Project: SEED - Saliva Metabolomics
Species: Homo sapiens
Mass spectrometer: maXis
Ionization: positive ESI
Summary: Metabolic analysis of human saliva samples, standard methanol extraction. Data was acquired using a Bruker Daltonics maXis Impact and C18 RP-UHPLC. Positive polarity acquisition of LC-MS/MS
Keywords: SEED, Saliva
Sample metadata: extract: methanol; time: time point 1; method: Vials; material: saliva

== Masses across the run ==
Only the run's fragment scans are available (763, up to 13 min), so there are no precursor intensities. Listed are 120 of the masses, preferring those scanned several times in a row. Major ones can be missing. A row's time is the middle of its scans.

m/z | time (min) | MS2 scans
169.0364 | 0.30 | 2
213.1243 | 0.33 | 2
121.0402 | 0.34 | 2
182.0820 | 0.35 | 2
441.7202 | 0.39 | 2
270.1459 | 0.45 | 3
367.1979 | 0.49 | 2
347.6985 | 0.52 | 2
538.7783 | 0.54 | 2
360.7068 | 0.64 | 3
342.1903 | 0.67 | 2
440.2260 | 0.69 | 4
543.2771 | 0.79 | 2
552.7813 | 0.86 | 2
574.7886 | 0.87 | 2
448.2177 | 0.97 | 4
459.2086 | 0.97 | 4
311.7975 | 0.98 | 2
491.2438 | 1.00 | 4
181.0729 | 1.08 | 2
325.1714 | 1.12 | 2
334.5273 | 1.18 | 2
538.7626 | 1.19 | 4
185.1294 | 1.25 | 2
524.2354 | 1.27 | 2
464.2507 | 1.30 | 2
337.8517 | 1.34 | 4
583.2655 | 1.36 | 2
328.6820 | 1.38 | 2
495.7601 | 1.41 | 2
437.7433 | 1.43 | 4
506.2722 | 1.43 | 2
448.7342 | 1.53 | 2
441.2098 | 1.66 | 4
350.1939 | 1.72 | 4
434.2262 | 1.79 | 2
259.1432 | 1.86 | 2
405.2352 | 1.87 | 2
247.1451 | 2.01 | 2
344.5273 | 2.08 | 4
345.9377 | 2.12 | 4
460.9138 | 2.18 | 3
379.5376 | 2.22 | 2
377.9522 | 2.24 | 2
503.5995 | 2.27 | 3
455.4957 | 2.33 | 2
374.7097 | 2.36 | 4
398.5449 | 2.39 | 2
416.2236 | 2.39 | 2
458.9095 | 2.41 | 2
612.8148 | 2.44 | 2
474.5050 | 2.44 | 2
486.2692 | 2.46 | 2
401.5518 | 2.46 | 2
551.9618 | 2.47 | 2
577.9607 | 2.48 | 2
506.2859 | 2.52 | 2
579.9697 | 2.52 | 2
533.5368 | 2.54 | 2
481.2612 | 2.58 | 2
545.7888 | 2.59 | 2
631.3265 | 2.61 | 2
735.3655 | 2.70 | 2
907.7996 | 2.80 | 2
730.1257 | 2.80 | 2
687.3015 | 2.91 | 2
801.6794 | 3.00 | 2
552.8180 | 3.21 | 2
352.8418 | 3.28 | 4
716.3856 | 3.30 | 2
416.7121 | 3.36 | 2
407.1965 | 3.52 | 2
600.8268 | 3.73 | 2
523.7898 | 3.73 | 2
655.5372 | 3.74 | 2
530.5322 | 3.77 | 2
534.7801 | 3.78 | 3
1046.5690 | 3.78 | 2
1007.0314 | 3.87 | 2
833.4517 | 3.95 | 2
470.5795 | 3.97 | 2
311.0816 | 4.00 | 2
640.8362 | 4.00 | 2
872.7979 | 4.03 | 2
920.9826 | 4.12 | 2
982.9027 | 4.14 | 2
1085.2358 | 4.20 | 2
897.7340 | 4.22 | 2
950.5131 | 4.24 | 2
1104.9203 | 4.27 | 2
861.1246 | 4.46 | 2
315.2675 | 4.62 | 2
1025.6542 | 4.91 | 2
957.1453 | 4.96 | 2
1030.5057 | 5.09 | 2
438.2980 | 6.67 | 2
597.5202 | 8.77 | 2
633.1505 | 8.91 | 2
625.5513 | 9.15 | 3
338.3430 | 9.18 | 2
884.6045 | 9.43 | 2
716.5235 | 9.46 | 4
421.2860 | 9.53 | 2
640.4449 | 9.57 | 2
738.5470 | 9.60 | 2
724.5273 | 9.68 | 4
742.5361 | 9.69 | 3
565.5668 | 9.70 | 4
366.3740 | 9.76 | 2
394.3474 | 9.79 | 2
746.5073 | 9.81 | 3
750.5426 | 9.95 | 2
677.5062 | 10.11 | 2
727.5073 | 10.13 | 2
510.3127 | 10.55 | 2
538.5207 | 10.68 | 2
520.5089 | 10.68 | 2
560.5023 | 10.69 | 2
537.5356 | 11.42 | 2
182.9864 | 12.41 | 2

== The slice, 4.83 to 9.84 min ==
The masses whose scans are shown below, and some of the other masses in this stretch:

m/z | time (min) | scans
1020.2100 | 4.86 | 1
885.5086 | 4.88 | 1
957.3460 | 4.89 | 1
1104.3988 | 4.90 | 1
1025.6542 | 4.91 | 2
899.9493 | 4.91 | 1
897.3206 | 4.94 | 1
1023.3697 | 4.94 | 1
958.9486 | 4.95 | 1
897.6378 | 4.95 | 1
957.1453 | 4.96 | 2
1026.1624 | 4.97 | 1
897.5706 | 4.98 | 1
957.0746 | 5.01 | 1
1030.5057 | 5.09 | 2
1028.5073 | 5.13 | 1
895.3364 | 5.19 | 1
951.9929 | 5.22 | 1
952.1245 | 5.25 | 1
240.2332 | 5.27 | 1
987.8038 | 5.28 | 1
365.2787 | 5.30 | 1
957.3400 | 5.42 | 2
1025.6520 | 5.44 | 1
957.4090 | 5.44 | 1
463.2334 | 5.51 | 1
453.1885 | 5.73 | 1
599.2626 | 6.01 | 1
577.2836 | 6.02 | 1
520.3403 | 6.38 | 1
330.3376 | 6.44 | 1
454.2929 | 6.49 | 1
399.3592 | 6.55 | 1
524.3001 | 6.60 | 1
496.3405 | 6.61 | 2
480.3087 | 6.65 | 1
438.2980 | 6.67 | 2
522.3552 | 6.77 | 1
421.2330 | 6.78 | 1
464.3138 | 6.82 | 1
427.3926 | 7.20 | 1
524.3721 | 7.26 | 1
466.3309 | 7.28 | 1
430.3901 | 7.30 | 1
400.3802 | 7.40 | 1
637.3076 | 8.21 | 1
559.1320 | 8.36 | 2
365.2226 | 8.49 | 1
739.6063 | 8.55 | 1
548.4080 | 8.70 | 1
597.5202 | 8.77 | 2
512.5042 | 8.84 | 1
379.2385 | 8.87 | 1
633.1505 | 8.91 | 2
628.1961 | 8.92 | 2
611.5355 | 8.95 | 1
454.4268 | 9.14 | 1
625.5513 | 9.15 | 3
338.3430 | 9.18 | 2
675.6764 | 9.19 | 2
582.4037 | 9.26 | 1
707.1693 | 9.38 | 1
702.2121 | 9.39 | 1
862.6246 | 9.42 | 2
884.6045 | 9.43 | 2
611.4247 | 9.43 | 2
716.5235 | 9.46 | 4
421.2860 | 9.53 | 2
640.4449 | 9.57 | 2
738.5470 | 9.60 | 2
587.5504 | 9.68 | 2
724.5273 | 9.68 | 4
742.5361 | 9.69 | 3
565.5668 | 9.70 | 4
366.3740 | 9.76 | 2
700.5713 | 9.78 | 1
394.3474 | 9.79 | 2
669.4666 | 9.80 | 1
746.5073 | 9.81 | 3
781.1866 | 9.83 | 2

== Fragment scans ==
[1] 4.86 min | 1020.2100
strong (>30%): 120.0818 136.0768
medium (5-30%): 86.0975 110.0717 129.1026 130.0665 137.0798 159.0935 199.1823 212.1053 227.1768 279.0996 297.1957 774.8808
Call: Small ions: 130.0665 C9H8N+, 120.0818 C8H10N+, 86.0975 C5H12N+.

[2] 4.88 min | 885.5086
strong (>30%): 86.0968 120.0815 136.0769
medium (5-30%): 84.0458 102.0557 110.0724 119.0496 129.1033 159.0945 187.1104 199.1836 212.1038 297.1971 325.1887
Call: Small ions: 120.0815 C8H10N+, 102.0557 C4H8NO2+, 86.0968 C5H12N+, 84.0458 C4H6NO+.

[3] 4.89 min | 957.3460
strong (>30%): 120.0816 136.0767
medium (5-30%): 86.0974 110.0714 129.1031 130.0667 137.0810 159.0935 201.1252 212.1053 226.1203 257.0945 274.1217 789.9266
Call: Small ions: 120.0816 C8H10N+, 86.0974 C5H12N+.

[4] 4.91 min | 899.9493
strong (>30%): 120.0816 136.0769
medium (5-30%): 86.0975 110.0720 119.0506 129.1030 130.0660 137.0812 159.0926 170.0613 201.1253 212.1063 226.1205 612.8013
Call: Small ions: 130.0660 C9H8N+, 120.0816 C8H10N+, 86.0975 C5H12N+.

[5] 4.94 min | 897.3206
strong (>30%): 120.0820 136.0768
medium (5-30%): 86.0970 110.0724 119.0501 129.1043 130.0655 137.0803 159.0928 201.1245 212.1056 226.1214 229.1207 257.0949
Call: Best ion formula, uncertain: C42H50KN8O12+.
Peaks: 86.0970: C5H12N+; 110.0724: C5H8N3+; 119.0501: C8H7O+; 120.0820: C8H10N+; 129.1043: C6H13N2O+; 130.0655: C9H8N+; 136.0768: C8H10NO+; 159.0928: C10H11N2+

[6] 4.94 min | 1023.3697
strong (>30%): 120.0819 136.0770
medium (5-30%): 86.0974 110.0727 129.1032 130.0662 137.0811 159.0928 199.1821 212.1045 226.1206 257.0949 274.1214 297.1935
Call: Small ions: 130.0662 C9H8N+, 120.0819 C8H10N+, 86.0974 C5H12N+.

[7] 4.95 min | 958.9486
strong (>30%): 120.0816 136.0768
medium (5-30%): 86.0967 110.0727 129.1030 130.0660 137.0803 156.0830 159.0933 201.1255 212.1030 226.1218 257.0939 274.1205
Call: Small ions: 130.0660 C9H8N+, 120.0816 C8H10N+, 86.0967 C5H12N+.

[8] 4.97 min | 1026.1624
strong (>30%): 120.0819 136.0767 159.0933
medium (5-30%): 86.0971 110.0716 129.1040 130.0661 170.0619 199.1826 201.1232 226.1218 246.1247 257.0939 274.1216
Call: Small ions: 130.0661 C9H8N+, 129.1040 C6H13N2O+, 120.0819 C8H10N+, 86.0971 C5H12N+.

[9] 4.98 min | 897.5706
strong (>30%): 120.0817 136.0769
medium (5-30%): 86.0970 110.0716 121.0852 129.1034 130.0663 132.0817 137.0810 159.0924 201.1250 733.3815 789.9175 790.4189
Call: Small ions: 132.0817 C9H10N+, 130.0663 C9H8N+, 120.0817 C8H10N+, 86.0970 C5H12N+.

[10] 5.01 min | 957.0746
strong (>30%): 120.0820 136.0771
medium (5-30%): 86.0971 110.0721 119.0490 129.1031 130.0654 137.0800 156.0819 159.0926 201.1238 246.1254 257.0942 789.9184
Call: Small ions: 156.0819 C11H10N+, 120.0820 C8H10N+, 86.0971 C5H12N+.

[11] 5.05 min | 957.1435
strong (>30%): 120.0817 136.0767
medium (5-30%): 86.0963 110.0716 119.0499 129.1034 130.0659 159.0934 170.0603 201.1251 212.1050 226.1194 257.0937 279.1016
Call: Small ions: 130.0659 C9H8N+, 120.0817 C8H10N+, 86.0963 C5H12N+.

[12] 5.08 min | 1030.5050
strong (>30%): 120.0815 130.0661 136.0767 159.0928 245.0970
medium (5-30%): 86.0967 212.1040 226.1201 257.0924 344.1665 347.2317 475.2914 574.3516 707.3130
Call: Small ions: 130.0661 C9H8N+, 120.0815 C8H10N+, 86.0967 C5H12N+.

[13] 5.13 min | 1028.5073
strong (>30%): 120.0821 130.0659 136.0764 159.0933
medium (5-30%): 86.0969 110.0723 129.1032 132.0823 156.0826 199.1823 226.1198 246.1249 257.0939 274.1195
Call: Small ions: 132.0823 C9H10N+, 130.0659 C9H8N+, 120.0821 C8H10N+, 86.0969 C5H12N+.

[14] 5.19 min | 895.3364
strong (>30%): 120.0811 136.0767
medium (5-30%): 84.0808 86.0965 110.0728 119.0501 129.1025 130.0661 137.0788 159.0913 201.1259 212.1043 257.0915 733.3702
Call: Small ions: 130.0661 C9H8N+, 86.0965 C5H12N+, 84.0808 C5H10N+.

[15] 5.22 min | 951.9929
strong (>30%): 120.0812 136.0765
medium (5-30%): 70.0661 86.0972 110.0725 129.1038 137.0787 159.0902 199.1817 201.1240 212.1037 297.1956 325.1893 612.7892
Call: Small ions: 86.0972 C5H12N+, 70.0661 C4H8N+.

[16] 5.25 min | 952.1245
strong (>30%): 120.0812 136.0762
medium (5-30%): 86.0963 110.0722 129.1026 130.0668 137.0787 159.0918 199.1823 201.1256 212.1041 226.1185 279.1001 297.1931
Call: Small ions: 86.0963 C5H12N+.

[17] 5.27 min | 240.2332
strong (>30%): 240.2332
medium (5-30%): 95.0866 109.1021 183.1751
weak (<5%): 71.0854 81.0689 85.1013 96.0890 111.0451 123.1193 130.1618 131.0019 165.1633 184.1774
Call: Best ion formula, uncertain: C15H30NO+.
Peaks: 71.0854: C5H11+; 81.0689: C6H9+; 85.1013: C6H13+; 95.0866: C7H11+; 109.1021: C8H13+; 165.1633: C12H21+; 183.1751: C12H23O+; 240.2332: C15H30NO+ precursor

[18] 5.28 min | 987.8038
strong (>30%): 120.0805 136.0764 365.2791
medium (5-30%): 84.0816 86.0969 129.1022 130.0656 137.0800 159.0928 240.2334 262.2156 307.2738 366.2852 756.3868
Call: Small ions: 86.0969 C5H12N+, 84.0816 C5H10N+.

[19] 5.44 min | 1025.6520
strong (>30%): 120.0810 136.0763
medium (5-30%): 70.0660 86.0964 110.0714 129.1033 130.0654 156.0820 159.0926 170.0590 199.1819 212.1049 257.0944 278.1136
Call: Small ions: 156.0820 C11H10N+, 86.0964 C5H12N+, 70.0660 C4H8N+.

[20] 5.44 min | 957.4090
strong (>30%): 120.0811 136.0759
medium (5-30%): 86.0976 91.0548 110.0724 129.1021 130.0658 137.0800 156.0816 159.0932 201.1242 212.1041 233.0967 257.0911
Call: Small ions: 156.0816 C11H10N+, 130.0658 C9H8N+, 91.0548 C7H7+, 86.0976 C5H12N+.

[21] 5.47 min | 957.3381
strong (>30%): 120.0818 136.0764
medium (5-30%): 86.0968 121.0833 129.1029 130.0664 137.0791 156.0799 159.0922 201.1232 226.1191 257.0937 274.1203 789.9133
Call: Small ions: 130.0664 C9H8N+, 120.0818 C8H10N+, 86.0968 C5H12N+.

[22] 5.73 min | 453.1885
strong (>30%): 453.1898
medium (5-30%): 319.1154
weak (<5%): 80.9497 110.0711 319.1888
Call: Best ion formula, uncertain: C24H30NaO7+.
Peaks: 319.1154: C15H20NaO6+; 453.1898: C24H30NaO7+ precursor

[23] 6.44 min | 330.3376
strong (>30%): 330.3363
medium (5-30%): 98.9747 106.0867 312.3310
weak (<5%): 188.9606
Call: Best ion formula, uncertain: C20H44NO2+.

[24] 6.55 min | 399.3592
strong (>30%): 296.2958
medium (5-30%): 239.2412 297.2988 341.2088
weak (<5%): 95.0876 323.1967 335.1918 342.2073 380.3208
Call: Best ion formula, uncertain: C23H47N2O3+. This scan alone may not settle the call.
Possible structures for C23H46N2O3 [M+H]+ (probability): 31% pendecamaine, CCCCCCCCCCCCCCCC(=O)NCCC[N+](C)(C)CC(=O)[O-]; 69% something else
Peaks: 296.2958: C19H38NO+

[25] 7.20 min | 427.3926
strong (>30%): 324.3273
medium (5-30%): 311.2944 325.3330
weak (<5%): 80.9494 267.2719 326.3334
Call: Tentatively carboxymethyl-dimethyl-[3-(octadecanoylamino)propyl]azanium, CCCCCCCCCCCCCCCCCC(=O)NCCC[N+](C)(C)CC(=O)[O-] or a related isomer (C25H50N2O3, [M+H]+).
Peaks: 311.2944: C20H39O2+; 324.3273: C21H42NO+

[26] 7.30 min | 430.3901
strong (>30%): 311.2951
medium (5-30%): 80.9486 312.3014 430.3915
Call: Best ion formula, uncertain: C25H52NO4+. This scan alone may not settle the call.
Peaks: 311.2951: C20H39O2+; 430.3915: C25H52NO4+ precursor

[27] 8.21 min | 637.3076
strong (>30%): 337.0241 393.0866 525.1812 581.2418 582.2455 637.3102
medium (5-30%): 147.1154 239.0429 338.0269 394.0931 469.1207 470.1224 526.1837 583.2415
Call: Best ion formula, uncertain: C33H51O8P2+.
Possible structures for C33H50O8P2 [M+H]+ (probability): 47% CC(C)(C)c1ccc(OP2(=O)OCC3(CO2)COP(=O)(Oc2ccc(C(C)(C)C)cc2C(C)(C)C)OC3)c(C(C)(C)C)c1; 53% something else
Peaks: 393.0866: C15H23O8P2+; 469.1207: C21H27O8P2+; 525.1812: C25H35O8P2+; 581.2418: C29H43O8P2+; 637.3102: C33H51O8P2+ precursor

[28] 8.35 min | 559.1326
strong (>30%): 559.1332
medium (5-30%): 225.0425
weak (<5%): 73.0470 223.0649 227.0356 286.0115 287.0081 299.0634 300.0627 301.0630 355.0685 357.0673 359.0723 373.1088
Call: Reads as siloxane background ion. This scan alone may not settle the call.

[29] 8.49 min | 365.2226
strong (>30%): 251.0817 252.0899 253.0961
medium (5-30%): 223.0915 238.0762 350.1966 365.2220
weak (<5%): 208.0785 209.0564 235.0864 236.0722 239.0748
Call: Tentatively 1-(methylamino)-4-(octylamino)anthracene-9,10-dione, CCCCCCCCNc1ccc(NC)c2c1C(=O)c1ccccc1C2=O or a related isomer (C23H28N2O2, [M+H]+). Class: Anthracenes.
Possible structures for C23H28N2O2 [M+H]+ (probability): 35% 1-(methylamino)-4-(octylamino)anthracene-9,10-dione, CCCCCCCCNc1ccc(NC)c2c1C(=O)c1ccccc1C2=O; 20% 1-(2-ethylhexylamino)-4-(methylamino)anthracene-9,10-dione, CCCCC(CC)CNc1ccc(NC)c2c1C(=O)c1ccccc1C2=O; 45% something else
Peaks: 208.0785: C14H10NO+; 235.0864: C15H11N2O+; 236.0722: C15H10NO2+; 251.0817: C15H11N2O2+; 253.0961: C15H13N2O2+; 365.2220: C23H29N2O2+ precursor

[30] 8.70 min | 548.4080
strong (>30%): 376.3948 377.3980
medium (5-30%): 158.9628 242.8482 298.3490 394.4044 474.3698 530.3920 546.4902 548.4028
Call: Probably LPE O-24:2, C29H58NO6P, as [M+H]+.
Peaks: 298.3490: C20H44N+; 376.3948: C26H50N+; 394.4044: C26H52NO+; 474.3698: C26H53NO4P+

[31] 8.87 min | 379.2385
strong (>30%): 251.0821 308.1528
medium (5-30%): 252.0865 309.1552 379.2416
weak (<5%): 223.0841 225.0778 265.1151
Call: [M+H]+ of C24H30N2O2; best candidate, uncertain: 1,4-bis(pentylamino)anthracene-9,10-dione, CCCCCNc1ccc(NCCCCC)c2c1C(=O)c1ccccc1C2=O.
Possible structures for C24H30N2O2 [M+H]+ (probability): 51% 1,4-bis(pentylamino)anthracene-9,10-dione, CCCCCNc1ccc(NCCCCC)c2c1C(=O)c1ccccc1C2=O; 10% 1,4-bis(3-methylbutylamino)anthracene-9,10-dione, CC(C)CCNc1ccc(NCCC(C)C)c2c1C(=O)c1ccccc1C2=O; 39% something else
Peaks: 251.0821: C15H11N2O2+; 379.2416: C24H31N2O2+ precursor

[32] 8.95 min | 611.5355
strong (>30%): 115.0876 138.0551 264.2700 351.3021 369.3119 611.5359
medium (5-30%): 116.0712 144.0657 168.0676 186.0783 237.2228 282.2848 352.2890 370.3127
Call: Best ion formula, uncertain: C36H71N2O5+.
Possible structures for C36H70N2O5 [M+H]+ (probability): 8% CCCCCCCCCCCCCC(CC(=O)NC(CCCN)C(=O)O)OC(=O)CCCCCCCCCCCC(C)C (in silico); 6% CC(C)CCCCCCCCCCCC(=O)OC(CCCCCCCCCCC(C)C)CC(=O)NC(CCCN)C(=O)O (in silico); 86% something else
Peaks: 115.0876: C5H11N2O+; 116.0712: C5H10NO2+; 138.0551: C7H8NO2+; 144.0657: C6H10NO3+; 168.0676: C8H10NO3+; 186.0783: C8H12NO4+; 237.2228: C16H29O+; 264.2700: C18H34N+; 351.3021: C21H39N2O2+; 352.2890: C21H38NO3+; 369.3119: C21H41N2O3+; 611.5359: C36H71N2O5+ precursor

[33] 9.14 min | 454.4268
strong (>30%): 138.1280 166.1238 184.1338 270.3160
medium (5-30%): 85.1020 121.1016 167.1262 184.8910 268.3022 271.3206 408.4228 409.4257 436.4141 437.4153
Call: Tentatively 10-(octadecylamino)-10-oxodecanoic acid, CCCCCCCCCCCCCCCCCCNC(=O)CCCCCCCCC(=O)O or a related isomer (C28H55NO3, [M+H]+). Class: Fatty Acyls.
Peaks: 85.1020: C6H13+; 121.1016: C9H13+; 138.1280: C9H16N+; 166.1238: C10H16NO+; 184.1338: C10H18NO2+; 268.3022: C18H38N+; 270.3160: C18H40N+; 408.4228: C27H54NO+; 436.4141: C28H54NO2+

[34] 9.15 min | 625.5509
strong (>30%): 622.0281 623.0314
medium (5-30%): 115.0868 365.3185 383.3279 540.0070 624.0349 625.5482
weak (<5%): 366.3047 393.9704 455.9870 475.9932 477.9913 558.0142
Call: Ion formula C37H73N2O5+; adduct and structure open. Much of the strong signal is not assigned to this ion.

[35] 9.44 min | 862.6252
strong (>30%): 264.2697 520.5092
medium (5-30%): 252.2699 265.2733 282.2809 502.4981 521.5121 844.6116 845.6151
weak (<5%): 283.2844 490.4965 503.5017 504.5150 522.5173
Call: [M+H]+ of Hex2Cer 18:1;O2/16:0, C46H87NO13; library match, given at the level the spectrum supports. Belongs to dihexosylceramide.
Peaks: 252.2699: C17H34N+; 264.2697: C18H34N+; 282.2809: C18H36NO+; 490.4965: C33H64NO+; 502.4981: C34H64NO+; 504.5150: C34H66NO+; 520.5092: C34H66NO2+; 844.6116: C46H86NO12+

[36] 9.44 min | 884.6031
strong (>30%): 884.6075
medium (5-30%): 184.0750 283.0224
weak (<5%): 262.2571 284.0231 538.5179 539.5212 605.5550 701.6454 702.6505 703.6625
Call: Appears at about the same time as scan 35, and the two masses fit one molecule, C46H87NO13, as [M+H]+ there and [M+Na]+ here. Going by this scan only: Likely formula C48H86NO11P ([M+H]+, ion C48H87NO11P+). This scan alone may not settle the call.
Peaks: 539.5212: C38H67O+; 605.5550: C39H73O4+; 703.6625: C46H87O4+; 884.6075: C48H87NO11P+ precursor

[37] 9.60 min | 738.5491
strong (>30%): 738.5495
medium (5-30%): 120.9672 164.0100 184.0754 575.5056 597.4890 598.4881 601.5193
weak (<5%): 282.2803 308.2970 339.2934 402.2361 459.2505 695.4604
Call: Likely formula C42H76NO7P ([M+H]+, ion C42H77NO7P+). This scan alone may not settle the call.
Peaks: 164.0100: C4H7NO4P+; 282.2803: C18H36NO+; 308.2970: C20H38NO+; 459.2505: C23H40O7P+; 575.5056: C37H67O4+; 738.5495: C42H77NO7P+ precursor

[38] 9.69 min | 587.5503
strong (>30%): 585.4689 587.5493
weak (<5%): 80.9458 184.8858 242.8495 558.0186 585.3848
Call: Ion formula C36H72N2NaO2+; adduct and structure open. Another ion of the same compound would help confirm this.

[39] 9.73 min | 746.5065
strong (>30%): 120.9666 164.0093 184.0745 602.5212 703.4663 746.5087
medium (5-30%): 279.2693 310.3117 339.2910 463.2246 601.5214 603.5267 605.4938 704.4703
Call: Best ion formula, uncertain: C41H74NNaO7P+.
Peaks: 164.0093: C2H8NNaO4P+; 310.3117: C20H40NO+; 463.2246: C23H37NaO6P+; 703.4663: C39H69NaO7P+; 746.5087: C41H74NNaO7P+ precursor

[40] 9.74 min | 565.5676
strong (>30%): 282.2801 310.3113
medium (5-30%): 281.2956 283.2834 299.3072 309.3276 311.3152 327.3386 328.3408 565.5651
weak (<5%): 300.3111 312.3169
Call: Likely N-[2-(hexadecanoylamino)ethyl]octadecanamide, CCCCCCCCCCCCCCCCCC(=O)NCCNC(=O)CCCCCCCCCCCCCCC or a close isomer (C36H72N2O2, [M+H]+). Class: Fatty Acyls.
Peaks: 281.2956: C18H37N2+; 282.2801: C18H36NO+; 299.3072: C18H39N2O+; 309.3276: C20H41N2+; 310.3113: C20H40NO+; 327.3386: C20H43N2O+; 565.5651: C36H73N2O2+ precursor

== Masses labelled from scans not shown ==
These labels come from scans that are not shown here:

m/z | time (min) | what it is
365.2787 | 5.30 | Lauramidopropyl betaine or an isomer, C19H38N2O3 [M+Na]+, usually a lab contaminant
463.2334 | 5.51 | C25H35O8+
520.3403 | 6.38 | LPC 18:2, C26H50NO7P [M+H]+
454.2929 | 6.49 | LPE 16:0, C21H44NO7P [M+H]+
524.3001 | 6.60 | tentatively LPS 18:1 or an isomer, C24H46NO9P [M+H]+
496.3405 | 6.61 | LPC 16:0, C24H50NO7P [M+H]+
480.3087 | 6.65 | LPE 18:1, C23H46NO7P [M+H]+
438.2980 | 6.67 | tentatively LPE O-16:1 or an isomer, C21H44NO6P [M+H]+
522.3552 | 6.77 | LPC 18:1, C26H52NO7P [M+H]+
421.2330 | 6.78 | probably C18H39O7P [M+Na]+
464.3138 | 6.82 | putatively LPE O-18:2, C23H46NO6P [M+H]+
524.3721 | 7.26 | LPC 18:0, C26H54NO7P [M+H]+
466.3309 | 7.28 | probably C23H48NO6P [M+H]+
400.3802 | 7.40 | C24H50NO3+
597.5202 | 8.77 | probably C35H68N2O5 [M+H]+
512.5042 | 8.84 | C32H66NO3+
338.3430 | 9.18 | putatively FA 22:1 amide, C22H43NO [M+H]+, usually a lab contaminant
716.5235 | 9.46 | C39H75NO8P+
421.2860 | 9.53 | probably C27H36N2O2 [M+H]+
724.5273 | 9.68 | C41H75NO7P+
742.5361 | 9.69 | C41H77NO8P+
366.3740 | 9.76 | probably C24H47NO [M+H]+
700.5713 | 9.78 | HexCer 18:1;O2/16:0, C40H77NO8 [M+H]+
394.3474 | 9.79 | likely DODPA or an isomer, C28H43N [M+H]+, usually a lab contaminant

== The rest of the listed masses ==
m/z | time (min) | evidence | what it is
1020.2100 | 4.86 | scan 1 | unlabelled
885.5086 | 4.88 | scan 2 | unlabelled
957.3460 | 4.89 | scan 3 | unlabelled
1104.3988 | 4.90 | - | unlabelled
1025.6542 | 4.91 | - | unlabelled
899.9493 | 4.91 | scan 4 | unlabelled
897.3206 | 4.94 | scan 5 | tentatively C42H50KN8O12+
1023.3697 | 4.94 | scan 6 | unlabelled
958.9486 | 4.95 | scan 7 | unlabelled
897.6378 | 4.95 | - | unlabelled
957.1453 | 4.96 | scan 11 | unlabelled
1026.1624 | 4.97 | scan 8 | unlabelled
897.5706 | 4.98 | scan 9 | unlabelled
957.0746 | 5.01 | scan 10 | unlabelled
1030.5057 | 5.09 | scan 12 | unlabelled
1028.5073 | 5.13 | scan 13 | unlabelled
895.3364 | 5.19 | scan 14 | unlabelled
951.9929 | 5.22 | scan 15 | unlabelled
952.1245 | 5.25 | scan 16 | unlabelled
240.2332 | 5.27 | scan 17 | tentatively C15H30NO+
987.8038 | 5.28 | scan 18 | unlabelled
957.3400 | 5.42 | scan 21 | unlabelled
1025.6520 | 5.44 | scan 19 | unlabelled
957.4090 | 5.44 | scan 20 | unlabelled
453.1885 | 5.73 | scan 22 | tentatively C24H30NaO7+
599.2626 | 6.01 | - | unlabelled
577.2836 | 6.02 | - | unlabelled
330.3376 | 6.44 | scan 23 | tentatively C20H44NO2+
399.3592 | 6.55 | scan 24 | tentatively C23H47N2O3+
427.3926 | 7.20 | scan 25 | tentatively carboxymethyl-dimethyl-[3-(octadecanoylamino)propyl]azanium or an isomer, C25H50N2O3 [M+H]+, usually a lab contaminant
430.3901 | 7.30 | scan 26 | tentatively C25H52NO4+
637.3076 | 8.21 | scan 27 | tentatively C33H51O8P2+
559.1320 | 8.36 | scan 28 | probably a siloxane background ion
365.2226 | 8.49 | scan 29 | tentatively 1-(methylamino)-4-(octylamino)anthracene-9,10-dione or an isomer, C23H28N2O2 [M+H]+, usually a lab contaminant
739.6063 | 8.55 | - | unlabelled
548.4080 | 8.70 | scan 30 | likely LPE O-24:2, C29H58NO6P [M+H]+
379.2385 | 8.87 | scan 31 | tentatively 1,4-bis(pentylamino)anthracene-9,10-dione, C24H30N2O2 [M+H]+, usually a lab contaminant
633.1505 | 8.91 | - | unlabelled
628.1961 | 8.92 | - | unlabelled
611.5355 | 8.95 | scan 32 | tentatively C36H71N2O5+
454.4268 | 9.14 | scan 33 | tentatively 10-(octadecylamino)-10-oxodecanoic acid or an isomer, C28H55NO3 [M+H]+, usually a lab contaminant
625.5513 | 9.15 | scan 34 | probably C37H73N2O5+ (the spectrum may be mixed)
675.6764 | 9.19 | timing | probably [2M+H]+ of the molecule that gives 338.3430 (putatively FA 22:1 amide), usually a lab contaminant
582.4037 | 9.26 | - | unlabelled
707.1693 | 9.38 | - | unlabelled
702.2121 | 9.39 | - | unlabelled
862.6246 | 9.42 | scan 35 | putatively Hex2Cer 18:1;O2/16:0, C46H87NO13 [M+H]+
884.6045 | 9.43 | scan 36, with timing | probably C48H86NO11P [M+H]+, though it may just be [M+Na]+ of the molecule that gives 862.6246 (putatively Hex2Cer 18:1;O2/16:0)
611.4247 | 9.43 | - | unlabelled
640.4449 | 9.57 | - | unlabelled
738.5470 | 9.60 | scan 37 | probably C42H76NO7P [M+H]+
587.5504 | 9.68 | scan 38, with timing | probably [M+Na]+ of the molecule that gives 565.5668 (likely N-[2-(hexadecanoylamino)ethyl]octadecanamide or an isomer), usually a lab contaminant
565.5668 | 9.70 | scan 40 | likely N-[2-(hexadecanoylamino)ethyl]octadecanamide or an isomer, C36H72N2O2 [M+H]+, usually a lab contaminant
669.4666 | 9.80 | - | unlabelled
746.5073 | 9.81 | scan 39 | tentatively C41H74NNaO7P+
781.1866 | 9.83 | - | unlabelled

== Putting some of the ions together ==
- At 9.18 min, 2 masses probably come from one molecule, putatively FA 22:1 amide (C22H43NO), usually a lab contaminant: 338.3430 [M+H]+ and 675.6764 [2M+H]+.
- At 9.70 min, 2 masses probably come from one molecule, likely N-[2-(hexadecanoylamino)ethyl]octadecanamide or an isomer (C36H72N2O2), usually a lab contaminant: 565.5668 [M+H]+ and 587.5504 [M+Na]+.